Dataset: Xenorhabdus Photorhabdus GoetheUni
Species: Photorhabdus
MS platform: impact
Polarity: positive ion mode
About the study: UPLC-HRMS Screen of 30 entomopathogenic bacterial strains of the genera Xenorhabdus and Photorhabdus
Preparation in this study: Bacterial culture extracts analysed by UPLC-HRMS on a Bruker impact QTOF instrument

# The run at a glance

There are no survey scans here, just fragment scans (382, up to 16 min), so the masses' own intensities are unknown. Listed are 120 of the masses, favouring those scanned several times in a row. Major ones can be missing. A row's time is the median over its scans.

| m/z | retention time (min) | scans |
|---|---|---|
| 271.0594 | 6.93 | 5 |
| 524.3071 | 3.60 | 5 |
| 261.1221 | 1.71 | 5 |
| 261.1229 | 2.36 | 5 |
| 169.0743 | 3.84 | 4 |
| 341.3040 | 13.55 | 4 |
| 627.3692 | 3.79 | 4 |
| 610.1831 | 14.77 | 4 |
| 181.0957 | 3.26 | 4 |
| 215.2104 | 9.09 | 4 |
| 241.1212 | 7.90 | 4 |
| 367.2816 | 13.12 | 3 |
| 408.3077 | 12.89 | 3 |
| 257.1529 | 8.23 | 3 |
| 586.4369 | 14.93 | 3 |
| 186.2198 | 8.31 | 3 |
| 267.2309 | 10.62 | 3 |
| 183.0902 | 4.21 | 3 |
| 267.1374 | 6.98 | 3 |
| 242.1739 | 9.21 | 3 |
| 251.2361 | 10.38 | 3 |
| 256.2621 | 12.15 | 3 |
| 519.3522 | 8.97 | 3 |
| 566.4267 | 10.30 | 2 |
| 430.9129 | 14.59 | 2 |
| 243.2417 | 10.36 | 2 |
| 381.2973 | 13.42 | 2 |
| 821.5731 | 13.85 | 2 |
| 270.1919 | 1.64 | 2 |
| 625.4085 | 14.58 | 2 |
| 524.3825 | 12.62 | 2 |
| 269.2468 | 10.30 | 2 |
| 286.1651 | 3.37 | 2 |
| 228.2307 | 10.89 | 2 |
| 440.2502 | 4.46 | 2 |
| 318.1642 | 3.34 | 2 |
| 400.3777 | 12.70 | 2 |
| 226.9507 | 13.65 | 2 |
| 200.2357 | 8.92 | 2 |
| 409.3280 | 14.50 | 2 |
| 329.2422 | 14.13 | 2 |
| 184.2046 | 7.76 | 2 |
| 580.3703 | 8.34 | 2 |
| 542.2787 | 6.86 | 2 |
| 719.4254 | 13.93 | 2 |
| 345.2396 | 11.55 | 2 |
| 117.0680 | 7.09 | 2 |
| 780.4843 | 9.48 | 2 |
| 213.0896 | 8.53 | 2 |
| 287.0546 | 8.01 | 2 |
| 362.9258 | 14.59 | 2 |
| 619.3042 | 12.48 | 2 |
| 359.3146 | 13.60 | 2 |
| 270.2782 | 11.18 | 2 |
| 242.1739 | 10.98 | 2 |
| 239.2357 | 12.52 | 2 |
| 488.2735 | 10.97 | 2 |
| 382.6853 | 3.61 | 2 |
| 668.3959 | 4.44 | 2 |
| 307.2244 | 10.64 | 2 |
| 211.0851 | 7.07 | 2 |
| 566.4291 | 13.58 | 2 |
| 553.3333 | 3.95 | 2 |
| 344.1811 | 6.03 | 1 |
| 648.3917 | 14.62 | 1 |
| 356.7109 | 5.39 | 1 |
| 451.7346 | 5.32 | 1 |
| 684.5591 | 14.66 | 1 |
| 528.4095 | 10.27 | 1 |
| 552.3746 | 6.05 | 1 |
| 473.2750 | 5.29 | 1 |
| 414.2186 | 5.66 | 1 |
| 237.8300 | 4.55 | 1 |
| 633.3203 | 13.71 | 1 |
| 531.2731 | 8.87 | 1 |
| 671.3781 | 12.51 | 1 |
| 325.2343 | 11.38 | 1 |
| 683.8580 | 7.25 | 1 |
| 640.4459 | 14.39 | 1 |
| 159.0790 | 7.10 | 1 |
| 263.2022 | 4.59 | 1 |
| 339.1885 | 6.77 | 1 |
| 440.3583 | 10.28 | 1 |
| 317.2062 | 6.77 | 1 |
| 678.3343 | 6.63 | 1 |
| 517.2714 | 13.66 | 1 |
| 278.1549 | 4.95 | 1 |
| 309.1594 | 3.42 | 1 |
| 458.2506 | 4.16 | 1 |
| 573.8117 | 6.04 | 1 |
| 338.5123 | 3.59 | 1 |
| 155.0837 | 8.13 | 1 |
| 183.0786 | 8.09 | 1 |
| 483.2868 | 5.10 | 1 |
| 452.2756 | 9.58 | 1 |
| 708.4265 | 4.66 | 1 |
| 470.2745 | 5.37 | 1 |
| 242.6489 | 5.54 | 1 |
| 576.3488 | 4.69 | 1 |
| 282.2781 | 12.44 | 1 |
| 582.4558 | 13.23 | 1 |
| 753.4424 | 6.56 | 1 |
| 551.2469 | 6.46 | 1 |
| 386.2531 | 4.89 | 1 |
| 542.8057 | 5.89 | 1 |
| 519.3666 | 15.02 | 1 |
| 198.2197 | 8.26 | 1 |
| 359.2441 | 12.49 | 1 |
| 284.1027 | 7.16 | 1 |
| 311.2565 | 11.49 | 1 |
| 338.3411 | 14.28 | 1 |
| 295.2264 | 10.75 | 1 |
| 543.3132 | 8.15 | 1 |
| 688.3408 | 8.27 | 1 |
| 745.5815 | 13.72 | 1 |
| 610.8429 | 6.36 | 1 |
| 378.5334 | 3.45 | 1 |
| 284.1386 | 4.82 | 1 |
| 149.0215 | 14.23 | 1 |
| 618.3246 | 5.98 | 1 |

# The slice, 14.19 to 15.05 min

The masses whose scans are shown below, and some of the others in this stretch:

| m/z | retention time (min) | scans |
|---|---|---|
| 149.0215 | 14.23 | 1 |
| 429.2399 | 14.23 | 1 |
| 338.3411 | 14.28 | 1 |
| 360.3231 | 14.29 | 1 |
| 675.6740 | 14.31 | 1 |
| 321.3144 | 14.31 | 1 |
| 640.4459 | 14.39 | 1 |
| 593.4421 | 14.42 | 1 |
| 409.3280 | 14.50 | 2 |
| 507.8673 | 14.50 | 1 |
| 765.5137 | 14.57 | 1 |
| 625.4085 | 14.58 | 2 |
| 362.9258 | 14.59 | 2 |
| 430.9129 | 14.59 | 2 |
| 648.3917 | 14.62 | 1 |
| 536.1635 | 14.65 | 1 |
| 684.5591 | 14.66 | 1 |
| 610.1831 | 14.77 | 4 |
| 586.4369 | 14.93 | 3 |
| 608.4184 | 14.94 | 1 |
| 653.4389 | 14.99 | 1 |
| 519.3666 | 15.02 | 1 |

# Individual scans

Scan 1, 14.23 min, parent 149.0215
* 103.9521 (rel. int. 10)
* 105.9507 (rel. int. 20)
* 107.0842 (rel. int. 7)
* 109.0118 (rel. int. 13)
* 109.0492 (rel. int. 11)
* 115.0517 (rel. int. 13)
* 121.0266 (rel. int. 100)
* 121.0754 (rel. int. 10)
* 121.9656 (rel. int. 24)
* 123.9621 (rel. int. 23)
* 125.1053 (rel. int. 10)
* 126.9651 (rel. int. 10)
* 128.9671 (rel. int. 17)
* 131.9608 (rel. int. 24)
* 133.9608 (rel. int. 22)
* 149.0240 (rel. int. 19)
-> Ion formula probably C8H5O3+. A better scan would help confirm this. Much of the strong signal is not assigned to this ion.

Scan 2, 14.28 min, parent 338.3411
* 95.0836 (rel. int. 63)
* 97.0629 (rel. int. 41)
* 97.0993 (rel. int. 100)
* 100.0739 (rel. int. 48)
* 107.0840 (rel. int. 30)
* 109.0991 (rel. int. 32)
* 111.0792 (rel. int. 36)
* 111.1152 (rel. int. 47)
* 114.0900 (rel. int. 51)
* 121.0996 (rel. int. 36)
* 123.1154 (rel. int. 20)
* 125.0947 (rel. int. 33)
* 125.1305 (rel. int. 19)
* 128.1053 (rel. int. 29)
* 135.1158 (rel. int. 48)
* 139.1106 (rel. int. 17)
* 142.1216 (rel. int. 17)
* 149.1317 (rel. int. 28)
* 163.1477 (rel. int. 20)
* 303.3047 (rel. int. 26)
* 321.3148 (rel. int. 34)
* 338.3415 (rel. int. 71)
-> Level 3: C22H43NO | [M+H]+ | FA 22:1 amide or isomer.
Annotated peaks:
- 95.0836 C7H11+
- 97.0993 C7H13+
- 100.0739 C5H10NO+
- 107.0840 C8H11+
- 109.0991 C8H13+
- 111.1152 C8H15+
- 114.0900 C6H12NO+
- 121.0996 C9H13+
- 123.1154 C9H15+
- 125.0947 C8H13O+
- 128.1053 C7H14NO+
- 135.1158 C10H15+
- 139.1106 C9H15O+
- 142.1216 C8H16NO+
- 149.1317 C11H17+
- 163.1477 C12H19+
- 303.3047 C22H39+
- 321.3148 C22H41O+
- 338.3415 precursor

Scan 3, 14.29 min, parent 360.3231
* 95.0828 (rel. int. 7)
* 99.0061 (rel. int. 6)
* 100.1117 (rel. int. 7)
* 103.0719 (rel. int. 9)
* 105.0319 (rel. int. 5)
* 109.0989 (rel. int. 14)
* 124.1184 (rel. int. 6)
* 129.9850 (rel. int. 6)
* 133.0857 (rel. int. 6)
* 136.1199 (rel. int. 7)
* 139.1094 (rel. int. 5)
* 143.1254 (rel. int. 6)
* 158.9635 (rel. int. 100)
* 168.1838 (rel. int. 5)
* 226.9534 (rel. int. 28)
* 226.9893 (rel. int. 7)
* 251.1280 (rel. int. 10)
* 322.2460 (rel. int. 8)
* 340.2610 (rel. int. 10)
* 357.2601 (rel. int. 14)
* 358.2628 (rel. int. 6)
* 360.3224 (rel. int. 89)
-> Comes out with scan 2, and together they fit one molecule, C22H43NO, as [M+H]+ there and [M+Na]+ here. That would make the ion C22H43NNaO+.

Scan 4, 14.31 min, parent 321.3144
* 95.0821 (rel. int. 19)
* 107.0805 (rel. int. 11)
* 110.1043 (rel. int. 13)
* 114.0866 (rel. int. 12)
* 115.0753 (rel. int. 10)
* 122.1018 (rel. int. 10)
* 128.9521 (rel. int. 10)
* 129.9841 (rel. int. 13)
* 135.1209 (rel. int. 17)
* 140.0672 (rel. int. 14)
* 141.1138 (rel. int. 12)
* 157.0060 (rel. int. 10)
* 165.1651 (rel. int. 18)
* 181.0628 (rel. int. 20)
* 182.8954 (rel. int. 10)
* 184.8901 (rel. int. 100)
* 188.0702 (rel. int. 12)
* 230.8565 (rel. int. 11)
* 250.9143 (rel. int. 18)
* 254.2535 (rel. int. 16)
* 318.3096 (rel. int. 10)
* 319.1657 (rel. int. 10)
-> Appears at about the same time as scan 2, and the two masses fit one molecule, C22H43NO, as [M+H]+ there and [M+H-NH3]+ here. That would make the ion C22H41O+.

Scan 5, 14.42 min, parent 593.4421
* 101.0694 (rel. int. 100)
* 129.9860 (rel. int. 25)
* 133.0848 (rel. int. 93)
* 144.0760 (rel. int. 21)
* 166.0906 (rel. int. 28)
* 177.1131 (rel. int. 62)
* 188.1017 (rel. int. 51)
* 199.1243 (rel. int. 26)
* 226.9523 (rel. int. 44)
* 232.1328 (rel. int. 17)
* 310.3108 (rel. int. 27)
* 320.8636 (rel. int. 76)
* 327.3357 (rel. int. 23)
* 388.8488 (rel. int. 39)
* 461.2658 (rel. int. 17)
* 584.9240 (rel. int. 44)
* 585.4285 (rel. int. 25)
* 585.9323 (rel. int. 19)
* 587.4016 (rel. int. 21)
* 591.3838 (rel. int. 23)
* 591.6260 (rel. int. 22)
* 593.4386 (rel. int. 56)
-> Small ions: 101.0694 C4H9N2O+.

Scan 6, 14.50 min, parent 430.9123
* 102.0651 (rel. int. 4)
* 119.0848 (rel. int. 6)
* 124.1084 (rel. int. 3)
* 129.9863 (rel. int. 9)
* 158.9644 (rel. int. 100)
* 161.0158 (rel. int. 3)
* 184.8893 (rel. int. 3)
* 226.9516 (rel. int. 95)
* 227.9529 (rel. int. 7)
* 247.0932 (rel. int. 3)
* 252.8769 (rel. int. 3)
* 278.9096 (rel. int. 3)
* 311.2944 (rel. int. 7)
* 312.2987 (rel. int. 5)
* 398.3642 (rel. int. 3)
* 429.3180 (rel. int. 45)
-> Reads as salt cluster ion. Confidence 0.80.

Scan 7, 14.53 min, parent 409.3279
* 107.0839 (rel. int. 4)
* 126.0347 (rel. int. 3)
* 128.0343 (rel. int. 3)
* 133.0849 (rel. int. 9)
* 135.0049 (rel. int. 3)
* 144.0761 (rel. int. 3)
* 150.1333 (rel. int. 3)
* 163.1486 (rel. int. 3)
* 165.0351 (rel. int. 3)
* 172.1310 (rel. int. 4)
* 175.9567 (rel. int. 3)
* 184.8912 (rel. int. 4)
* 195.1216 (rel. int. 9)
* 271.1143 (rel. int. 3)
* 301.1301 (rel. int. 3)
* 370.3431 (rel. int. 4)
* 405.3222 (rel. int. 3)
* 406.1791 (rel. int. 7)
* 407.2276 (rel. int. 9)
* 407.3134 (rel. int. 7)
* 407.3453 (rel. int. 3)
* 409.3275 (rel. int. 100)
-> Ion formula C23H46NaO4+; adduct and structure open. This ion alone may not settle the call.

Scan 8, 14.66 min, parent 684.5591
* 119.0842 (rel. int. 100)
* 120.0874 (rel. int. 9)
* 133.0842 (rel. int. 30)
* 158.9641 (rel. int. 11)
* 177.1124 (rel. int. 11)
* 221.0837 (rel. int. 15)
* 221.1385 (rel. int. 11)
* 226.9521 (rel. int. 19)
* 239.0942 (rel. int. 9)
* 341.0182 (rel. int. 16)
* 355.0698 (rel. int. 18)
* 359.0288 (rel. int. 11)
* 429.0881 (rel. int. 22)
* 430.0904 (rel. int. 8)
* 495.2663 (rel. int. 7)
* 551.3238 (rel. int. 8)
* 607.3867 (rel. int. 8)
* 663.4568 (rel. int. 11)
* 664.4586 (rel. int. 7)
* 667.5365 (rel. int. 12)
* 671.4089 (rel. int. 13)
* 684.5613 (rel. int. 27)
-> Likely formula C36H74O10 ([M+NH4]+, ion C36H78NO10+). Confidence 0.91.
Structure candidates for C36H74O10 [M+NH4]+, most likely first:
- CCCCCCCCCCCCCCCCCCOCCOCCOCCOCCOCCOCCOCCOCCOCCO, p=26%
- CCCCCCCCCCCCCCCCOCC(C)OCC(C)OCCOCCOCCOCCOCCOCCOCCO, p=11%
- none of these, p=63%
Annotated peaks:
- 119.0842 C9H11+
- 667.5365 C36H75O10+
- 684.5613 precursor

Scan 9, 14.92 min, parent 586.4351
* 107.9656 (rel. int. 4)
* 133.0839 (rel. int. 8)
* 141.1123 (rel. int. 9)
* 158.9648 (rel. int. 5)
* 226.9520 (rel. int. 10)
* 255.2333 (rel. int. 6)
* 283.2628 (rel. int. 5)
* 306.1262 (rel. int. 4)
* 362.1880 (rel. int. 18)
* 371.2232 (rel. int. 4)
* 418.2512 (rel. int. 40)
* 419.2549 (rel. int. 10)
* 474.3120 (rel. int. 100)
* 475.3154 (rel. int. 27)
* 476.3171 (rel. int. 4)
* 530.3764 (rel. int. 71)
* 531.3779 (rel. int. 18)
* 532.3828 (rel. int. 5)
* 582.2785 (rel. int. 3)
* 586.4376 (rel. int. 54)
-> Likely formula C36H60NO3P ([M+H]+, ion C36H61NO3P+). Confidence 0.80. Class: Benzene and substituted derivatives.
Structure candidates for C36H60NO3P [M+H]+, most likely first:
- CCCCN(CCCC)P(=O)(Oc1ccc(C(C)(C)C)cc1C(C)(C)C)Oc1ccc(C(C)(C)C)cc1C(C)(C)C (in silico), p=11%
- CC(C)(C)c1cc(C(C)(C)C)c(OP(N)(=O)Oc2c(C(C)(C)C)cc(C(C)(C)C)cc2C(C)(C)C)c(C(C)(C)C)c1 (in silico), p=3%
- none of these, p=86%
Annotated peaks:
- 362.1880 C20H29NO3P+
- 418.2512 C24H37NO3P+
- 474.3120 C28H45NO3P+
- 530.3764 C32H53NO3P+
- 586.4376 precursor

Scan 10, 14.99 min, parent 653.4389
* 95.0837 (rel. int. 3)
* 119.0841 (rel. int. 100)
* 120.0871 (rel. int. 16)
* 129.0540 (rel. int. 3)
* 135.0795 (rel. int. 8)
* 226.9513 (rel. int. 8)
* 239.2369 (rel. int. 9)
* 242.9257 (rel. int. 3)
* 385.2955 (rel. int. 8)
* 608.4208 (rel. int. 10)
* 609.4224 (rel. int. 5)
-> Ion formula probably C40H61O7+. This ion alone may not settle the call. Confidence 0.80.
Annotated peaks:
- 119.0841 C9H11+
- 135.0795 C9H11O+
- 239.2369 C16H31O+
- 385.2955 C22H41O5+

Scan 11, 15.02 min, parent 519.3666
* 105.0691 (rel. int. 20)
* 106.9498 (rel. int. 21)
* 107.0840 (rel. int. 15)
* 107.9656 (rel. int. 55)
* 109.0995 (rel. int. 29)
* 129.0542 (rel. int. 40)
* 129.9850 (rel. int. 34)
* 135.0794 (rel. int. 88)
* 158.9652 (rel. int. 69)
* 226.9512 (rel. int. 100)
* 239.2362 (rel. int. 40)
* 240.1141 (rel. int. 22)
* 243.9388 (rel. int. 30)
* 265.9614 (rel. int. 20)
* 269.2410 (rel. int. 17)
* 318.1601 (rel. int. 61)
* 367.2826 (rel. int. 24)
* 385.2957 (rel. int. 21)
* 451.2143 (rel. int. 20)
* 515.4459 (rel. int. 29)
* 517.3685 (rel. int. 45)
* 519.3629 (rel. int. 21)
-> No confident match or formula.

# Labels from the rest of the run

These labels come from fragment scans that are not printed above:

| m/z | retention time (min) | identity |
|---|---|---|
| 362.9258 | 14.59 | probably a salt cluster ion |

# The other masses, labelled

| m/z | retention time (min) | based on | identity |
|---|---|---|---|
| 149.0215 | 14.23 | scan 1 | tentatively C8H5O3+ (the spectrum may be mixed) |
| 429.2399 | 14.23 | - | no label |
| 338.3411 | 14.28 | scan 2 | tentatively FA 22:1 amide or an isomer, C22H43NO [M+H]+, usually a lab contaminant |
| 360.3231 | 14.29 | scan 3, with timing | probably [M+Na]+ of the molecule that gives 338.3411 (tentatively FA 22:1 amide or an isomer), usually a lab contaminant |
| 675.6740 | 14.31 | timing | probably [2M+H]+ of the molecule that gives 338.3411 (tentatively FA 22:1 amide or an isomer), usually a lab contaminant |
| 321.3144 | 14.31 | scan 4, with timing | probably [M+H-NH3]+ of the molecule that gives 338.3411 (tentatively FA 22:1 amide or an isomer), usually a lab contaminant |
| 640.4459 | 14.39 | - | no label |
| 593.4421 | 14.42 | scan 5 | no label |
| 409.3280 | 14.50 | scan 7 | probably C23H46NaO4+ |
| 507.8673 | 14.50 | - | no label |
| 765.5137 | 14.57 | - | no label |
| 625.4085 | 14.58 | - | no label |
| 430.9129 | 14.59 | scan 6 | probably a salt cluster ion |
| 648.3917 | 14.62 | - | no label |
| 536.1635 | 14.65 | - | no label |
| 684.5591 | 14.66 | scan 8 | probably C36H74O10 [M+NH4]+ |
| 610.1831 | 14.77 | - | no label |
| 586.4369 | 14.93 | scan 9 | probably C36H60NO3P [M+H]+ |
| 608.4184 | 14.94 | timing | probably [M+Na]+ of the molecule that gives 586.4369 (C36H60NO3P) |
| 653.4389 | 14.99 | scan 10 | tentatively C40H61O7+ |
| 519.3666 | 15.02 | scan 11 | no label |

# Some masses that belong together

- At 14.28 min, 4 masses probably come from one molecule, tentatively FA 22:1 amide or an isomer (C22H43NO), usually a lab contaminant: 338.3411 [M+H]+, 360.3231 [M+Na]+, 675.6740 [2M+H]+ and 321.3144 [M+H-NH3]+.
- At 14.93 min, 2 masses probably come from one molecule, C36H60NO3P: 586.4369 [M+H]+ and 608.4184 [M+Na]+.